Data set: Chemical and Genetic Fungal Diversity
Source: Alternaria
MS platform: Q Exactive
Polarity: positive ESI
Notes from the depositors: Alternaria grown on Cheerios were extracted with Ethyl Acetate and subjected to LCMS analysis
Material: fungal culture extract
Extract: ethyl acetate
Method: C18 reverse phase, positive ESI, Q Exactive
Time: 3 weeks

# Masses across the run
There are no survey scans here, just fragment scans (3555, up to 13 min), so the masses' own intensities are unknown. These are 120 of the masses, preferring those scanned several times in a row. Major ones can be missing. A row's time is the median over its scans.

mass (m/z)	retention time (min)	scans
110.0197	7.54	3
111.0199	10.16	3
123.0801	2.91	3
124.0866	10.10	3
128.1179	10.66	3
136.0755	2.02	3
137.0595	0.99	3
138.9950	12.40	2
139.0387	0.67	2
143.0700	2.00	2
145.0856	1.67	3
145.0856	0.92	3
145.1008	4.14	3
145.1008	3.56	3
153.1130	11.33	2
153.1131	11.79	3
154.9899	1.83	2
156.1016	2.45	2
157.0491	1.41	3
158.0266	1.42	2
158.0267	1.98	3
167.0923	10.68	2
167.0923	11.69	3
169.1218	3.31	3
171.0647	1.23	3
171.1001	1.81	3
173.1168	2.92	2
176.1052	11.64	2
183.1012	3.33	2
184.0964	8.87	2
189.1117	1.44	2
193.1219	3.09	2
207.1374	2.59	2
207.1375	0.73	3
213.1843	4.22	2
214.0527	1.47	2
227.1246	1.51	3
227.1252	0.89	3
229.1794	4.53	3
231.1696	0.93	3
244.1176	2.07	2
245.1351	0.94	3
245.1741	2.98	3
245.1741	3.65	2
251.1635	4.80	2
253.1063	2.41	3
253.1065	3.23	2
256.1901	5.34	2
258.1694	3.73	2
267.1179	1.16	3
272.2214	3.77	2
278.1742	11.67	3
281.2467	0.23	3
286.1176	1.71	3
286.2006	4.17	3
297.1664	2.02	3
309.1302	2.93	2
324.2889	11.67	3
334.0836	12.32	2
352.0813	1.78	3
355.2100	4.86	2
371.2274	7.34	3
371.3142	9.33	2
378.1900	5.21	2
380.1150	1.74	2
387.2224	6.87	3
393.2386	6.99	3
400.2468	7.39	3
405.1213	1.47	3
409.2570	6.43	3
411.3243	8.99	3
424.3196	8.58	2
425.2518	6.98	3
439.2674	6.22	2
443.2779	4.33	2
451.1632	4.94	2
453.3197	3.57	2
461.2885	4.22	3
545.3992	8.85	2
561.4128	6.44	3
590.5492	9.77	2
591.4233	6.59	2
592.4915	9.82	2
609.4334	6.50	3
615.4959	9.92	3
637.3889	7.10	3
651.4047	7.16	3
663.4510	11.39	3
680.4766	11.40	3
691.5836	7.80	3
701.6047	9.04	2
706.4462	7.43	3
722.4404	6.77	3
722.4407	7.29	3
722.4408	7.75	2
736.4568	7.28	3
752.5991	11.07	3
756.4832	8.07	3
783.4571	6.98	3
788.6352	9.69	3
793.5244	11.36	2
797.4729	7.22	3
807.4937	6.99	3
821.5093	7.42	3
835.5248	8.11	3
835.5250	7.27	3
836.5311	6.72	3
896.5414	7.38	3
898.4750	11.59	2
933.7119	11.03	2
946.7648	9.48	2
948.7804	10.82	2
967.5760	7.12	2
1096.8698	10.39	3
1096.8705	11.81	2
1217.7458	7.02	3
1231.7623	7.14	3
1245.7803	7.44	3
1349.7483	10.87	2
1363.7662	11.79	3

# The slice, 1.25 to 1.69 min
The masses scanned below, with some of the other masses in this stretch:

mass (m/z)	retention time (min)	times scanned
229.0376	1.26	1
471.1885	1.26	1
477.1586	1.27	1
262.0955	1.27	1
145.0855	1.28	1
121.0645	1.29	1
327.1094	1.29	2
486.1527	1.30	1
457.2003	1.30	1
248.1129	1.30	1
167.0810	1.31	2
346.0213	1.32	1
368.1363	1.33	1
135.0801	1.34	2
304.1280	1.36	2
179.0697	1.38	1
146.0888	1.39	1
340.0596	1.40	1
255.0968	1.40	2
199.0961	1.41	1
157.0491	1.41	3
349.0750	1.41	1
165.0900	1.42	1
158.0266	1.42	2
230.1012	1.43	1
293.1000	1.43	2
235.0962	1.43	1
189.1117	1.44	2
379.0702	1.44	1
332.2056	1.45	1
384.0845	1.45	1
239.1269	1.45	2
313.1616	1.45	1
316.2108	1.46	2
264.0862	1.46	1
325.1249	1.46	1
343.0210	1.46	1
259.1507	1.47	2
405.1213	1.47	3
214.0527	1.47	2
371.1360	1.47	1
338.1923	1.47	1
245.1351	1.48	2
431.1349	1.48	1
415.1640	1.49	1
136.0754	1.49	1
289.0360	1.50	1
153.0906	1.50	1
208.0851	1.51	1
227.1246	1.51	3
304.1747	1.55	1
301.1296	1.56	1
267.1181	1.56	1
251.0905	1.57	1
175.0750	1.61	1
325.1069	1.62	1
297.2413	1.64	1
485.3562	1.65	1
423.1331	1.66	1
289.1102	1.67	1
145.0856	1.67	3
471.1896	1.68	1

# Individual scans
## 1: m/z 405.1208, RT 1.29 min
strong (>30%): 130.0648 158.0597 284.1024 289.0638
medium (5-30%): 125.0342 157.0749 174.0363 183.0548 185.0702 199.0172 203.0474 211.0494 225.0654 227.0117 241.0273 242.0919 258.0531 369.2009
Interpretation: Likely formula C18H20N4O5S ([M+H]+, ion C18H21N4O5S+).
Assigned peaks:
  125.0342: C5H5N2O2+
  130.0648: C9H8N+
  157.0749: C10H9N2+
  158.0597: C10H8NO+
  174.0363: C10H8NS+
  203.0474: C7H11N2O3S+
  242.0919: C13H12N3O2+ (C5H9NO3S lost)
  284.1024: C15H14N3O3+ (C3H7NO2S lost)
  289.0638: C14H13N2O3S+ (C4H8N2O2 lost)

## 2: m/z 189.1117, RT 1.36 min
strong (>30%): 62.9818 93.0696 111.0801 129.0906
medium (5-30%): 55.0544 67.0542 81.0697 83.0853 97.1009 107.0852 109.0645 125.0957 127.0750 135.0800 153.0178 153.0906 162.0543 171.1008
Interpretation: Likely formula C9H16O4 ([M+H]+, ion C9H17O4+).
Assigned peaks:
  55.0544: C4H7+ (C5H10O4 lost)
  67.0542: C5H7+ (C4H10O4 lost)
  81.0697: C6H9+ (C3H8O4 lost)
  83.0853: C6H11+ (C3H6O4 lost)
  93.0696: C7H9+
  97.1009: C7H13+ (C2H4O4 lost)
  107.0852: C8H11+
  109.0645: C7H9O+
  111.0801: C7H11O+ (C2H6O3 lost)
  125.0957: C8H13O+ (CH2O2 + H2O lost)
  127.0750: C7H11O2+ (C2H6O2 lost)
  129.0906: C7H13O2+ (C2H4O2 lost)
  135.0800: C9H11O+ (3 H2O lost)
  153.0906: C9H13O2+ (2 H2O lost)
  171.1008: C9H15O3+ (H2O lost)

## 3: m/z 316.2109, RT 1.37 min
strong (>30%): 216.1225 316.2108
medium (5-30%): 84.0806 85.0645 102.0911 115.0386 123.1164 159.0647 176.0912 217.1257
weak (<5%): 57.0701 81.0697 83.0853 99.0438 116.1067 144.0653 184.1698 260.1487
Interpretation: [M+H]+ of C16H29NO5; best candidate, uncertain: COC(=O)CCC(=O)OCCN1C(C)(C)CC(O)CC1(C)C.
Structure candidates for C16H29NO5 [M+H]+, most likely first:
  COC(=O)CCC(=O)OCCN1C(C)(C)CC(O)CC1(C)C: 66%
  C=C(CC(=O)OC)OOCCN1C(C)(C)CC(O)CC1(C)C: 6%
  COC(=O)CCC(=O)OCCN1C(C)(C)CCC(O)C1(C)C: 3%
  not listed: 25%
Assigned peaks:
  84.0806: C5H10N+
  85.0645: C5H9O+
  99.0438: C5H7O2+
  102.0911: C5H12NO+
  115.0386: C5H7O3+
  123.1164: C9H15+ (C7H15NO5 lost)
  159.0647: C7H11O4+ (C9H19NO lost)
  176.0912: C7H14NO4+ (C9H16O lost)
  216.1225: C10H18NO4+ (C6H12O lost)
  316.2108: C16H30NO5+ precursor

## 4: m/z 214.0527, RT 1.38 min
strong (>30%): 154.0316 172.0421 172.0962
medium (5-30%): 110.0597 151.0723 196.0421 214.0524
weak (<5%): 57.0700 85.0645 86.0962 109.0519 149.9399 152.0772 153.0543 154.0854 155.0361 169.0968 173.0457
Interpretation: Likely formula C9H11NO3S ([M+H]+, ion C9H12NO3S+).
Assigned peaks:
  57.0700: C4H9+ (C5H3NO3S lost)
  110.0597: C6H8NO+ (C3H4O2S lost)
  154.0316: C7H8NOS+ (C2H4O2 lost)
  172.0421: C7H10NO2S+ (C2H2O lost)
  196.0421: C9H10NO2S+ (H2O lost)
  214.0524: C9H12NO3S+ precursor

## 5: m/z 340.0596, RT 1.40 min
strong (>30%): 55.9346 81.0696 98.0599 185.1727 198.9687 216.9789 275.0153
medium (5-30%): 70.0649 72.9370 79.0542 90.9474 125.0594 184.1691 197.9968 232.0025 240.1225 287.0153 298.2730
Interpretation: Probably not a sample metabolite as such: iron adduct ion, FeC14H20O6+.

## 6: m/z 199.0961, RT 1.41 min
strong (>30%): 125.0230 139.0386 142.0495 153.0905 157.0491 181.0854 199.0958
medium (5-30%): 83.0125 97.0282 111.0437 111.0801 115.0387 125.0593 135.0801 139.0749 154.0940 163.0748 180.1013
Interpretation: Likely formula C10H14O4 ([M+H]+, ion C10H15O4+).
Assigned peaks:
  83.0125: C4H3O2+ (C6H12O2 lost)
  97.0282: C5H5O2+ (C5H10O2 lost)
  111.0437: C6H7O2+ (C4H8O2 lost)
  111.0801: C7H11O+ (C3H4O3 lost)
  115.0387: C5H7O3+ (C5H8O lost)
  125.0230: C6H5O3+ (C4H10O lost)
  125.0593: C7H9O2+ (C3H6O2 lost)
  135.0801: C9H11O+ (CH2O2 + H2O lost)
  139.0386: C7H7O3+ (C3H8O lost)
  139.0749: C8H11O2+ (C2H4O2 lost)
  153.0905: C9H13O2+ (CH2O2 lost)
  157.0491: C7H9O4+ (C3H6 lost)
  163.0748: C10H11O2+ (2 H2O lost)
  181.0854: C10H13O3+ (H2O lost)
  199.0958: C10H15O4+ precursor

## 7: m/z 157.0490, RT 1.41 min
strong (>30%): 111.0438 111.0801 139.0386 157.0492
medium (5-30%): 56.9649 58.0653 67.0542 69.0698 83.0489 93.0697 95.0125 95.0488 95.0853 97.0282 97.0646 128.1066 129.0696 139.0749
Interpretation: Composition C7H9O4+; not identified further.
Assigned peaks:
  67.0542: C5H7+ (C2H2O4 lost)
  69.0698: C5H9+ (C2O4 lost)
  83.0489: C5H7O+ (C2H2O3 lost)
  95.0125: C5H3O2+ (C2H6O2 lost)
  95.0488: C6H7O+ (CH2O3 lost)
  97.0282: C5H5O2+ (C2H4O2 lost)
  111.0438: C6H7O2+ (CH2O2 lost)
  139.0386: C7H7O3+ (H2O lost)
  157.0492: C7H9O4+ precursor

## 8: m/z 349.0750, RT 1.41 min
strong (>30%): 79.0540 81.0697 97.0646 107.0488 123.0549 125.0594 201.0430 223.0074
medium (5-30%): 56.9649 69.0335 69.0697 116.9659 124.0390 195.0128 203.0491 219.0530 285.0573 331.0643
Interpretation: Precursor loses H2O to 331.0643. Small ions: 125.0594 C7H9O2+, 124.0390 C6H6NO2+, 123.0549 C6H7N2O+, 107.0488 C7H7O+, 97.0646 C6H9O+, 81.0697 C6H9+, 79.0540 C6H7+, 69.0697 C5H9+, 69.0335 C4H5O+. No formula scored well. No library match.

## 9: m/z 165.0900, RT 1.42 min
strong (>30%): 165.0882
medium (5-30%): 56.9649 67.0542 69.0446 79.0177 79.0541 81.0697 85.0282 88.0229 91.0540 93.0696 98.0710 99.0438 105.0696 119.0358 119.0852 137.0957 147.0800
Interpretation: Precursor loses H2O to 147.0800, CO to 137.0957, CH2O2 to 119.0852, C2H4O2 to 105.0696. Ranked ion formulas (unconfirmed): C10H13O2+ 0.71. If C10H13O2+: fragments: 147.0800 C10H11O+, 137.0957 C9H13O+, 119.0852 C9H11+, 105.0696 C8H9+, 99.0438 C5H7O2+, 93.0696 C7H9+, 91.0540 C7H7+, 85.0282 C4H5O2+, 81.0697 C6H9+, 79.0541 C6H7+, 79.0177 C5H3O+, 67.0542 C5H7+. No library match.

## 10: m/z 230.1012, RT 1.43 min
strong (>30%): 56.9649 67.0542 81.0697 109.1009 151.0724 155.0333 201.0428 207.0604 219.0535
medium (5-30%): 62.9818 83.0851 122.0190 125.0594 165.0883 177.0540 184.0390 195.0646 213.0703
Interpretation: Likely formula C10H12O5 ([M+NH4]+, ion C10H16NO5+). This scan alone may not settle the call.
Assigned peaks:
  67.0542: C5H7+ (C5H9NO5 lost)
  81.0697: C6H9+ (C4H7NO5 lost)
  83.0851: C6H11+ (C4H5NO5 lost)
  109.1009: C8H13+ (C2H3NO5 lost)
  125.0594: C7H9O2+ (C3H7NO3 lost)
  155.0333: C7H7O4+ (C3H9NO lost)
  177.0540: C10H9O3+ (2 H2O + NH3 lost)
  195.0646: C10H11O4+ (H2O + NH3 lost)

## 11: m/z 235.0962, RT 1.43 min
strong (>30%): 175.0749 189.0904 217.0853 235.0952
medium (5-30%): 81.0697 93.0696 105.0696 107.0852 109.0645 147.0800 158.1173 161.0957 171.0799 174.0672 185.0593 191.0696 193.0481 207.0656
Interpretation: Likely formula C13H14O4 ([M+H]+, ion C13H15O4+).
Assigned peaks:
  81.0697: C6H9+ (C7H6O4 lost)
  93.0696: C7H9+ (C6H6O4 lost)
  105.0696: C8H9+ (C5H6O4 lost)
  107.0852: C8H11+ (C5H4O4 lost)
  109.0645: C7H9O+ (C6H6O3 lost)
  147.0800: C10H11O+ (C3H4O3 lost)
  161.0957: C11H13O+ (C2H2O3 lost)
  171.0799: C12H11O+ (CH2O2 + H2O lost)
  175.0749: C11H11O2+ (C2H4O2 lost)
  185.0593: C12H9O2+
  189.0904: C12H13O2+ (CH2O2 lost)
  191.0696: C11H11O3+ (C2H4O lost)
  193.0481: C10H9O4+ (C3H6 lost)
  207.0656: C11H11O4+ (C2H4 lost)
  217.0853: C13H13O3+ (H2O lost)
  235.0952: C13H15O4+ precursor

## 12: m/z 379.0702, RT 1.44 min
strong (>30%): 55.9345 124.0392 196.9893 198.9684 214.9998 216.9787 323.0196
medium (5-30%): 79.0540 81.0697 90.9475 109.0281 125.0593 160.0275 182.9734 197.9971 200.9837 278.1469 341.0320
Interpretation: Small ions: 125.0593 C7H9O2+, 124.0392 C6H6NO2+, 109.0281 C6H5O2+, 81.0697 C6H9+, 79.0540 C6H7+. No formula scored well. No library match.

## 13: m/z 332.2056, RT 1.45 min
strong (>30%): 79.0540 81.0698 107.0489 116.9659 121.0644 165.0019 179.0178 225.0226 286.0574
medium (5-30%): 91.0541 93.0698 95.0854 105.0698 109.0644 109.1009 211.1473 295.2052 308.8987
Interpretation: Likely formula C16H26O6 ([M+NH4]+, ion C16H30NO6+).
Assigned peaks:
  79.0540: C6H7+
  81.0698: C6H9+
  91.0541: C7H7+
  93.0698: C7H9+
  95.0854: C7H11+
  105.0698: C8H9+
  107.0489: C7H7O+
  109.0644: C7H9O+
  109.1009: C8H13+
  121.0644: C8H9O+

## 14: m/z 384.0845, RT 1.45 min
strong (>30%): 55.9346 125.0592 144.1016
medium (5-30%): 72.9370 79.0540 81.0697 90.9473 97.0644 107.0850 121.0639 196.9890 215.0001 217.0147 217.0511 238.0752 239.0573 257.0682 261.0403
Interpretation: Small ions: 144.1016 C7H14NO2+, 125.0592 C7H9O2+, 107.0850 C8H11+, 97.0644 C6H9O+, 81.0697 C6H9+, 79.0540 C6H7+. No formula scored well. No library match.

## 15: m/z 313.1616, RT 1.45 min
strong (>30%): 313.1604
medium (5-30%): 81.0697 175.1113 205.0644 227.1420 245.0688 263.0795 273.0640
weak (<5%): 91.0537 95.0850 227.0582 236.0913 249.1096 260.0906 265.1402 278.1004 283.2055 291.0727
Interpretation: Small ions: 95.0850 C7H11+, 91.0537 C7H7+, 81.0697 C6H9+. Commonly read as 91.0537 (benzyl or tropylium), though other structures fit. No formula scored well. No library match.

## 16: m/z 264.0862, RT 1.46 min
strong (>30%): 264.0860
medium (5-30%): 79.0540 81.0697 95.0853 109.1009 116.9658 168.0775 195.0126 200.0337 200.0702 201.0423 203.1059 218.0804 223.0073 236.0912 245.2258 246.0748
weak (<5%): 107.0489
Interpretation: Composition C13H14NO5+; not identified further. This scan alone may not settle the call.
Assigned peaks:
  79.0540: C6H7+ (C7H7NO5 lost)
  81.0697: C6H9+ (C7H5NO5 lost)
  95.0853: C7H11+ (C6H3NO5 lost)
  107.0489: C7H7O+ (C6H7NO4 lost)
  168.0775: C9H12O3+•
  200.0337: C11H6NO3+
  200.0702: C12H10NO2+ (CH2O2 + H2O lost)
  201.0423: C11H7NO3+•
  218.0804: C12H12NO3+ (CH2O2 lost)
  236.0912: C12H14NO4+ (CO lost)
  246.0748: C13H12NO4+ (H2O lost)
  264.0860: C13H14NO5+ precursor

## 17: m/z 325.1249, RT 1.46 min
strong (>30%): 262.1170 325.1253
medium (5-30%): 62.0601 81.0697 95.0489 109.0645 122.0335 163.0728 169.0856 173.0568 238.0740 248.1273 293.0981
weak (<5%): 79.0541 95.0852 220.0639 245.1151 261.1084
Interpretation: Best ion formula, uncertain: C14H22NaO7+.
Assigned peaks:
  79.0541: C6H7+
  81.0697: C6H9+
  95.0489: C6H7O+
  95.0852: C7H11+
  109.0645: C7H9O+
  163.0728: C8H12NaO2+ (C6H10O5 lost)
  169.0856: C9H13O3+ (C5H9NaO4 lost)
  173.0568: C9H10NaO2+ (C5H12O5 lost)
  245.1151: C13H18NaO3+ (CH4O4 lost)
  261.1084: C13H18NaO4+ (CH2O2 + H2O lost)
  262.1170: C13H19NaO4+•
  293.0981: C13H18NaO6+ (CH4O lost)
  325.1253: C14H22NaO7+ precursor

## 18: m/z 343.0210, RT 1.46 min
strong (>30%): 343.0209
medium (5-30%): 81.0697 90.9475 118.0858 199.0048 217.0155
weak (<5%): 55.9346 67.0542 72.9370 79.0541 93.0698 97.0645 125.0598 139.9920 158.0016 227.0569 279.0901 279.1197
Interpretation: Small ions: 125.0598 C7H9O2+, 118.0858 C5H12NO2+, 97.0645 C6H9O+, 93.0698 C7H9+, 81.0697 C6H9+, 79.0541 C6H7+, 67.0542 C5H7+. No formula scored well. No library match.

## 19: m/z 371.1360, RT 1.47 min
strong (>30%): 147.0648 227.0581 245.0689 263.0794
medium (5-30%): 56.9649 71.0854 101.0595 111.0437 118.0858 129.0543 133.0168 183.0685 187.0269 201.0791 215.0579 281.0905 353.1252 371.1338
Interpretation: Precursor loses H2O to 353.1252. Small ions: 129.0543 C6H9O3+, 118.0858 C5H12NO2+, 111.0437 C6H7O2+, 101.0595 C5H9O2+, 71.0854 C5H11+. No formula scored well. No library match.

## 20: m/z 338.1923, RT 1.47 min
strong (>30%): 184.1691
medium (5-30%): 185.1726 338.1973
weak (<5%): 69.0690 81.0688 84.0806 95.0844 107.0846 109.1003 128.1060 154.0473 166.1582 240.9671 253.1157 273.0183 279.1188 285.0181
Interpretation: Likely formula C16H29NO5 ([M+Na]+, ion C16H29NNaO5+). Another ion of the same compound would help confirm this.
Assigned peaks:
  84.0806: C5H10N+
  184.1691: C11H22NO+ (C5H7NaO4 lost)

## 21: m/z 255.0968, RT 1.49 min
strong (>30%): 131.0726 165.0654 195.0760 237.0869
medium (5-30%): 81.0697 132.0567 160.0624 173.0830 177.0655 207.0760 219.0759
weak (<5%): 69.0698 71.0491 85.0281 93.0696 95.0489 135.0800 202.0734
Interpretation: Composition C11H15N2O5+; not identified further. Class: Benzene and substituted derivatives.
Assigned peaks:
  69.0698: C5H9+ (C6H6N2O5 lost)
  71.0491: C4H7O+ (C7H8N2O4 lost)
  81.0697: C6H9+ (C5H6N2O5 lost)
  85.0281: C4H5O2+ (C7H10N2O3 lost)
  93.0696: C7H9+ (C4H6N2O5 lost)
  95.0489: C6H7O+ (C5H8N2O4 lost)
  131.0726: C9H9N+•
  135.0800: C9H11O+ (C2H4N2O4 lost)
  165.0654: C8H9N2O2+ (C3H6O3 lost)
  177.0655: C9H9N2O2+ (C2H6O3 lost)
  195.0760: C9H11N2O3+ (C2H4O2 lost)
  207.0760: C10H11N2O3+ (CH4O2 lost)
  219.0759: C11H11N2O3+ (2 H2O lost)
  237.0869: C11H13N2O4+ (H2O lost)

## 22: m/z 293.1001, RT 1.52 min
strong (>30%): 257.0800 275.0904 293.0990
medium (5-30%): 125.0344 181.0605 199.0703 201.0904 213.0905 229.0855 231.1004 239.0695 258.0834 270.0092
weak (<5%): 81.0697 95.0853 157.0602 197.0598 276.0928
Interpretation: Level 3: C15H16O6 | [M+H]+ | Altenuene or isomer | COc1cc(O)c2c(c1)C1=CC(O)C(O)CC1(C)OC2=O. Class: Organoheterocyclic compounds / Benzopyrans.
Assigned peaks:
  197.0598: C13H9O2+
  201.0904: C13H13O2+ (C2H4O4 lost)
  213.0905: C14H13O2+ (CH4O4 lost)
  229.0855: C14H13O3+ (CH2O2 + H2O lost)
  231.1004: C14H15O3+ (CH2O3 lost)
  239.0695: C15H11O3+ (3 H2O lost)
  257.0800: C15H13O4+ (2 H2O lost)
  275.0904: C15H15O5+ (H2O lost)
  293.0990: C15H17O6+ precursor

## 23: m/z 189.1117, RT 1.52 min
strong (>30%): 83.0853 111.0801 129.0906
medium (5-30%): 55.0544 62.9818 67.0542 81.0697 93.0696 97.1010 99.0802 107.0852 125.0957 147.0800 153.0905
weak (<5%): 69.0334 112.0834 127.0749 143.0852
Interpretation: Likely formula C9H16O4 ([M+H]+, ion C9H17O4+).
Assigned peaks:
  55.0544: C4H7+ (C5H10O4 lost)
  67.0542: C5H7+ (C4H10O4 lost)
  69.0334: C4H5O+ (C5H12O3 lost)
  81.0697: C6H9+ (C3H8O4 lost)
  83.0853: C6H11+ (C3H6O4 lost)
  93.0696: C7H9+
  97.1010: C7H13+ (C2H4O4 lost)
  99.0802: C6H11O+ (C3H6O3 lost)
  107.0852: C8H11+
  111.0801: C7H11O+ (C2H6O3 lost)
  125.0957: C8H13O+ (CH2O2 + H2O lost)
  127.0749: C7H11O2+ (C2H6O2 lost)
  129.0906: C7H13O2+ (C2H4O2 lost)
  153.0905: C9H13O2+ (2 H2O lost)

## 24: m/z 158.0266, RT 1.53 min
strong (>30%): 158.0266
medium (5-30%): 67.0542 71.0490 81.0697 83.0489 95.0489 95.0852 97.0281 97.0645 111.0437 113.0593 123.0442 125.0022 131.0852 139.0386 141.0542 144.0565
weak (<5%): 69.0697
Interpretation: Best ion formula, uncertain: C6H8NO2S+. This spectrum alone may not be enough to confirm it.

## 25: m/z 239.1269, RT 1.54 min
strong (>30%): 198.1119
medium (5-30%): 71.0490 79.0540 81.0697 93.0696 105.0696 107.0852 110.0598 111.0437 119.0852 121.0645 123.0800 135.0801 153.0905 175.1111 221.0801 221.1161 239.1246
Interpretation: Composition C13H19O4+; not identified further.
Assigned peaks:
  71.0490: C4H7O+ (C9H12O3 lost)
  79.0540: C6H7+ (C7H12O4 lost)
  81.0697: C6H9+ (C7H10O4 lost)
  93.0696: C7H9+ (C6H10O4 lost)
  105.0696: C8H9+ (C5H10O4 lost)
  107.0852: C8H11+ (C5H8O4 lost)
  111.0437: C6H7O2+ (C7H12O2 lost)
  119.0852: C9H11+ (C4H8O4 lost)
  121.0645: C8H9O+ (C5H10O3 lost)
  123.0800: C8H11O+ (C5H8O3 lost)
  135.0801: C9H11O+ (C4H8O3 lost)
  153.0905: C9H13O2+ (C4H6O2 lost)
  175.1111: C12H15O+ (CH2O2 + H2O lost)
  221.1161: C13H17O3+ (H2O lost)
  239.1246: C13H19O4+ precursor

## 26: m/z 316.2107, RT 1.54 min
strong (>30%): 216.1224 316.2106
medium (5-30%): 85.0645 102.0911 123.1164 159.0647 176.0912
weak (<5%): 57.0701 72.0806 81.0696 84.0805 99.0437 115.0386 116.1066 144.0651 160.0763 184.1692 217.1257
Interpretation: [M+H]+ of C16H29NO5; best candidate, uncertain: COC(=O)CCC(=O)OCCN1C(C)(C)CC(O)CC1(C)C.
Structure candidates for C16H29NO5 [M+H]+, most likely first:
  COC(=O)CCC(=O)OCCN1C(C)(C)CC(O)CC1(C)C: 65%
  C=C(CC(=O)OC)OOCCN1C(C)(C)CC(O)CC1(C)C: 6%
  COC(=O)CCC(=O)OCCN1C(C)(C)CCC(O)C1(C)C: 3%
  not listed: 26%
Assigned peaks:
  84.0805: C5H10N+
  85.0645: C5H9O+
  102.0911: C5H12NO+
  115.0386: C5H7O3+
  123.1164: C9H15+ (C7H15NO5 lost)
  159.0647: C7H11O4+ (C9H19NO lost)
  176.0912: C7H14NO4+ (C9H16O lost)
  216.1224: C10H18NO4+ (C6H12O lost)
  316.2106: C16H30NO5+ precursor

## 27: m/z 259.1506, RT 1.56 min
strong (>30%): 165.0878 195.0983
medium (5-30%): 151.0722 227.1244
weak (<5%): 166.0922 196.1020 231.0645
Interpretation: Likely formula C9H18N6O3 ([M+H]+, ion C9H19N6O3+).
Structure candidates for C9H18N6O3 [M+H]+, most likely first:
  COCNc1nc(NCOC)nc(NCOC)n1: 45%
  COCNc1nc(N)nc(N(COC)COC)n1: 24%
  not listed: 31%
Assigned peaks:
  165.0878: C6H9N6+
  195.0983: C7H11N6O+
  227.1244: C8H15N6O2+ (CH4O lost)

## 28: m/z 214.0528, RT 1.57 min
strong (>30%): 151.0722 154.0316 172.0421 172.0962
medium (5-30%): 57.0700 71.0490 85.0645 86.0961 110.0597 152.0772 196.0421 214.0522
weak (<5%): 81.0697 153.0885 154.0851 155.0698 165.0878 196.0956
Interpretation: Likely formula C9H11NO3S ([M+H]+, ion C9H12NO3S+).
Assigned peaks:
  57.0700: C4H9+ (C5H3NO3S lost)
  71.0490: C4H7O+ (C5H5NO2S lost)
  85.0645: C5H9O+ (C4H3NO2S lost)
  110.0597: C6H8NO+ (C3H4O2S lost)
  154.0316: C7H8NOS+ (C2H4O2 lost)
  172.0421: C7H10NO2S+ (C2H2O lost)
  196.0421: C9H10NO2S+ (H2O lost)
  214.0522: C9H12NO3S+ precursor

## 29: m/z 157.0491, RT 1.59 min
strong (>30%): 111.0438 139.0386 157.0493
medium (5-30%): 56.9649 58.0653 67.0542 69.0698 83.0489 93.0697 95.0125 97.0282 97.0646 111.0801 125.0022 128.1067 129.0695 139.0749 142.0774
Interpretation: Likely formula C7H8O4 ([M+H]+, ion C7H9O4+).
Assigned peaks:
  67.0542: C5H7+ (C2H2O4 lost)
  69.0698: C5H9+ (C2O4 lost)
  83.0489: C5H7O+ (C2H2O3 lost)
  95.0125: C5H3O2+ (C2H6O2 lost)
  97.0282: C5H5O2+ (C2H4O2 lost)
  111.0438: C6H7O2+ (CH2O2 lost)
  139.0386: C7H7O3+ (H2O lost)
  157.0493: C7H9O4+ precursor

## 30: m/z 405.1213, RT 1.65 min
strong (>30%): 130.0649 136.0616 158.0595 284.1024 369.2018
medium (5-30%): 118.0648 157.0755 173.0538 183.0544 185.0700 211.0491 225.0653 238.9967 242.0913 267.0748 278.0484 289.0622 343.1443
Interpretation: Likely formula C18H20N4O5S ([M+H]+, ion C18H21N4O5S+). This scan alone may not settle the call.
Assigned peaks:
  118.0648: C8H8N+
  130.0649: C9H8N+
  157.0755: C10H9N2+
  158.0595: C10H8NO+
  242.0913: C13H12N3O2+ (C5H9NO3S lost)
  278.0484: C13H12NO4S+ (C5H9N3O lost)
  284.1024: C15H14N3O3+ (C3H7NO2S lost)
  289.0622: C14H13N2O3S+ (C4H8N2O2 lost)

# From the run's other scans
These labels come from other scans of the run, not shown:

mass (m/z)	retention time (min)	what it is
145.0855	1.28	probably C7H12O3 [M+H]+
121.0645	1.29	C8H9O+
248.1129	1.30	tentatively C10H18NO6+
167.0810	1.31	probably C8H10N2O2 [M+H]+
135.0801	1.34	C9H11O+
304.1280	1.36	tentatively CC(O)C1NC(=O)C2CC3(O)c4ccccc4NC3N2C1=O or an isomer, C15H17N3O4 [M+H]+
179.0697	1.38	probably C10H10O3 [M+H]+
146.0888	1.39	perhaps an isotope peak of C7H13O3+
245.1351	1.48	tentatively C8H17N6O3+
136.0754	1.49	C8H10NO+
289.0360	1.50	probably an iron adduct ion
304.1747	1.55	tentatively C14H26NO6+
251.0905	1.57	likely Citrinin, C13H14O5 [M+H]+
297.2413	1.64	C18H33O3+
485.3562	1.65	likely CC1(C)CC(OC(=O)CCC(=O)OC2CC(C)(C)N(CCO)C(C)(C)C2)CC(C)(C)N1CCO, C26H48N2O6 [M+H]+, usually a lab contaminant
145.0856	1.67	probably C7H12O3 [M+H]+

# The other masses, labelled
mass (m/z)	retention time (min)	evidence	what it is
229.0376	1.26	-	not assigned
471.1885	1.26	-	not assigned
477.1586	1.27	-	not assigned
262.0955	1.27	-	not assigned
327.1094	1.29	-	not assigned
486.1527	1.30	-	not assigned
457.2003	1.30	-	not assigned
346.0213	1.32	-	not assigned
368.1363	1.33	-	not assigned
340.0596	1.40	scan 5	probably an iron adduct ion
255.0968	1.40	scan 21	C11H15N2O5+
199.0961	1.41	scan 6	probably C10H14O4 [M+H]+
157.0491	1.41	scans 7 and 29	probably C7H8O4 [M+H]+
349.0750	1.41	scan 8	not assigned
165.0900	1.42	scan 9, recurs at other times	not assigned (perhaps background, or a peak's tail)
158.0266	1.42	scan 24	tentatively C6H8NO2S+
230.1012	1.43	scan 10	probably C10H12O5 [M+NH4]+
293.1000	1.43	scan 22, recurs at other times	tentatively Altenuene or an isomer, C15H16O6 [M+H]+ (perhaps background, or a peak's tail)
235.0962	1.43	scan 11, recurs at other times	probably C13H14O4 [M+H]+ (perhaps background, or a peak's tail)
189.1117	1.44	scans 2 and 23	probably C9H16O4 [M+H]+
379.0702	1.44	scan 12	not assigned
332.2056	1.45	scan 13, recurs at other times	probably C16H26O6 [M+NH4]+ (perhaps background, or a peak's tail)
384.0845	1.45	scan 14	not assigned
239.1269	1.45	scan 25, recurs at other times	C13H19O4+ (perhaps background, or a peak's tail)
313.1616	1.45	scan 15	not assigned
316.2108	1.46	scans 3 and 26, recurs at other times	tentatively COC(=O)CCC(=O)OCCN1C(C)(C)CC(O)CC1(C)C, C16H29NO5 [M+H]+, usually a lab contaminant (perhaps background, or a peak's tail)
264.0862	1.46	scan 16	probably C13H14NO5+
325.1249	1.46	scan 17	tentatively C14H22NaO7+
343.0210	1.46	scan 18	not assigned
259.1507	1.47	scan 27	probably C9H18N6O3 [M+H]+
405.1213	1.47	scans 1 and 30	probably C18H20N4O5S [M+H]+
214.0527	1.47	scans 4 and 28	probably C9H11NO3S [M+H]+
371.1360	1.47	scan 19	not assigned
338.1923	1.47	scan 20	probably C16H29NO5 [M+Na]+
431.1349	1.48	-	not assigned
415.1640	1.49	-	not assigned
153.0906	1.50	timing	probably [M+H-2H2O]+ of the molecule that gives 189.1117 (C9H16O4)
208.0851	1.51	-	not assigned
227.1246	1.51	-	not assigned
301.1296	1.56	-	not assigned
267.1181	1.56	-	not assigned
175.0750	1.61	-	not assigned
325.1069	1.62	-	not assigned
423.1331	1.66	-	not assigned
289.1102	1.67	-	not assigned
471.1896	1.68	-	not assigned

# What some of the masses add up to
- At 1.44 min, 2 masses probably come from one molecule, C9H16O4: 189.1117 [M+H]+ and 153.0906 [M+H-2H2O]+.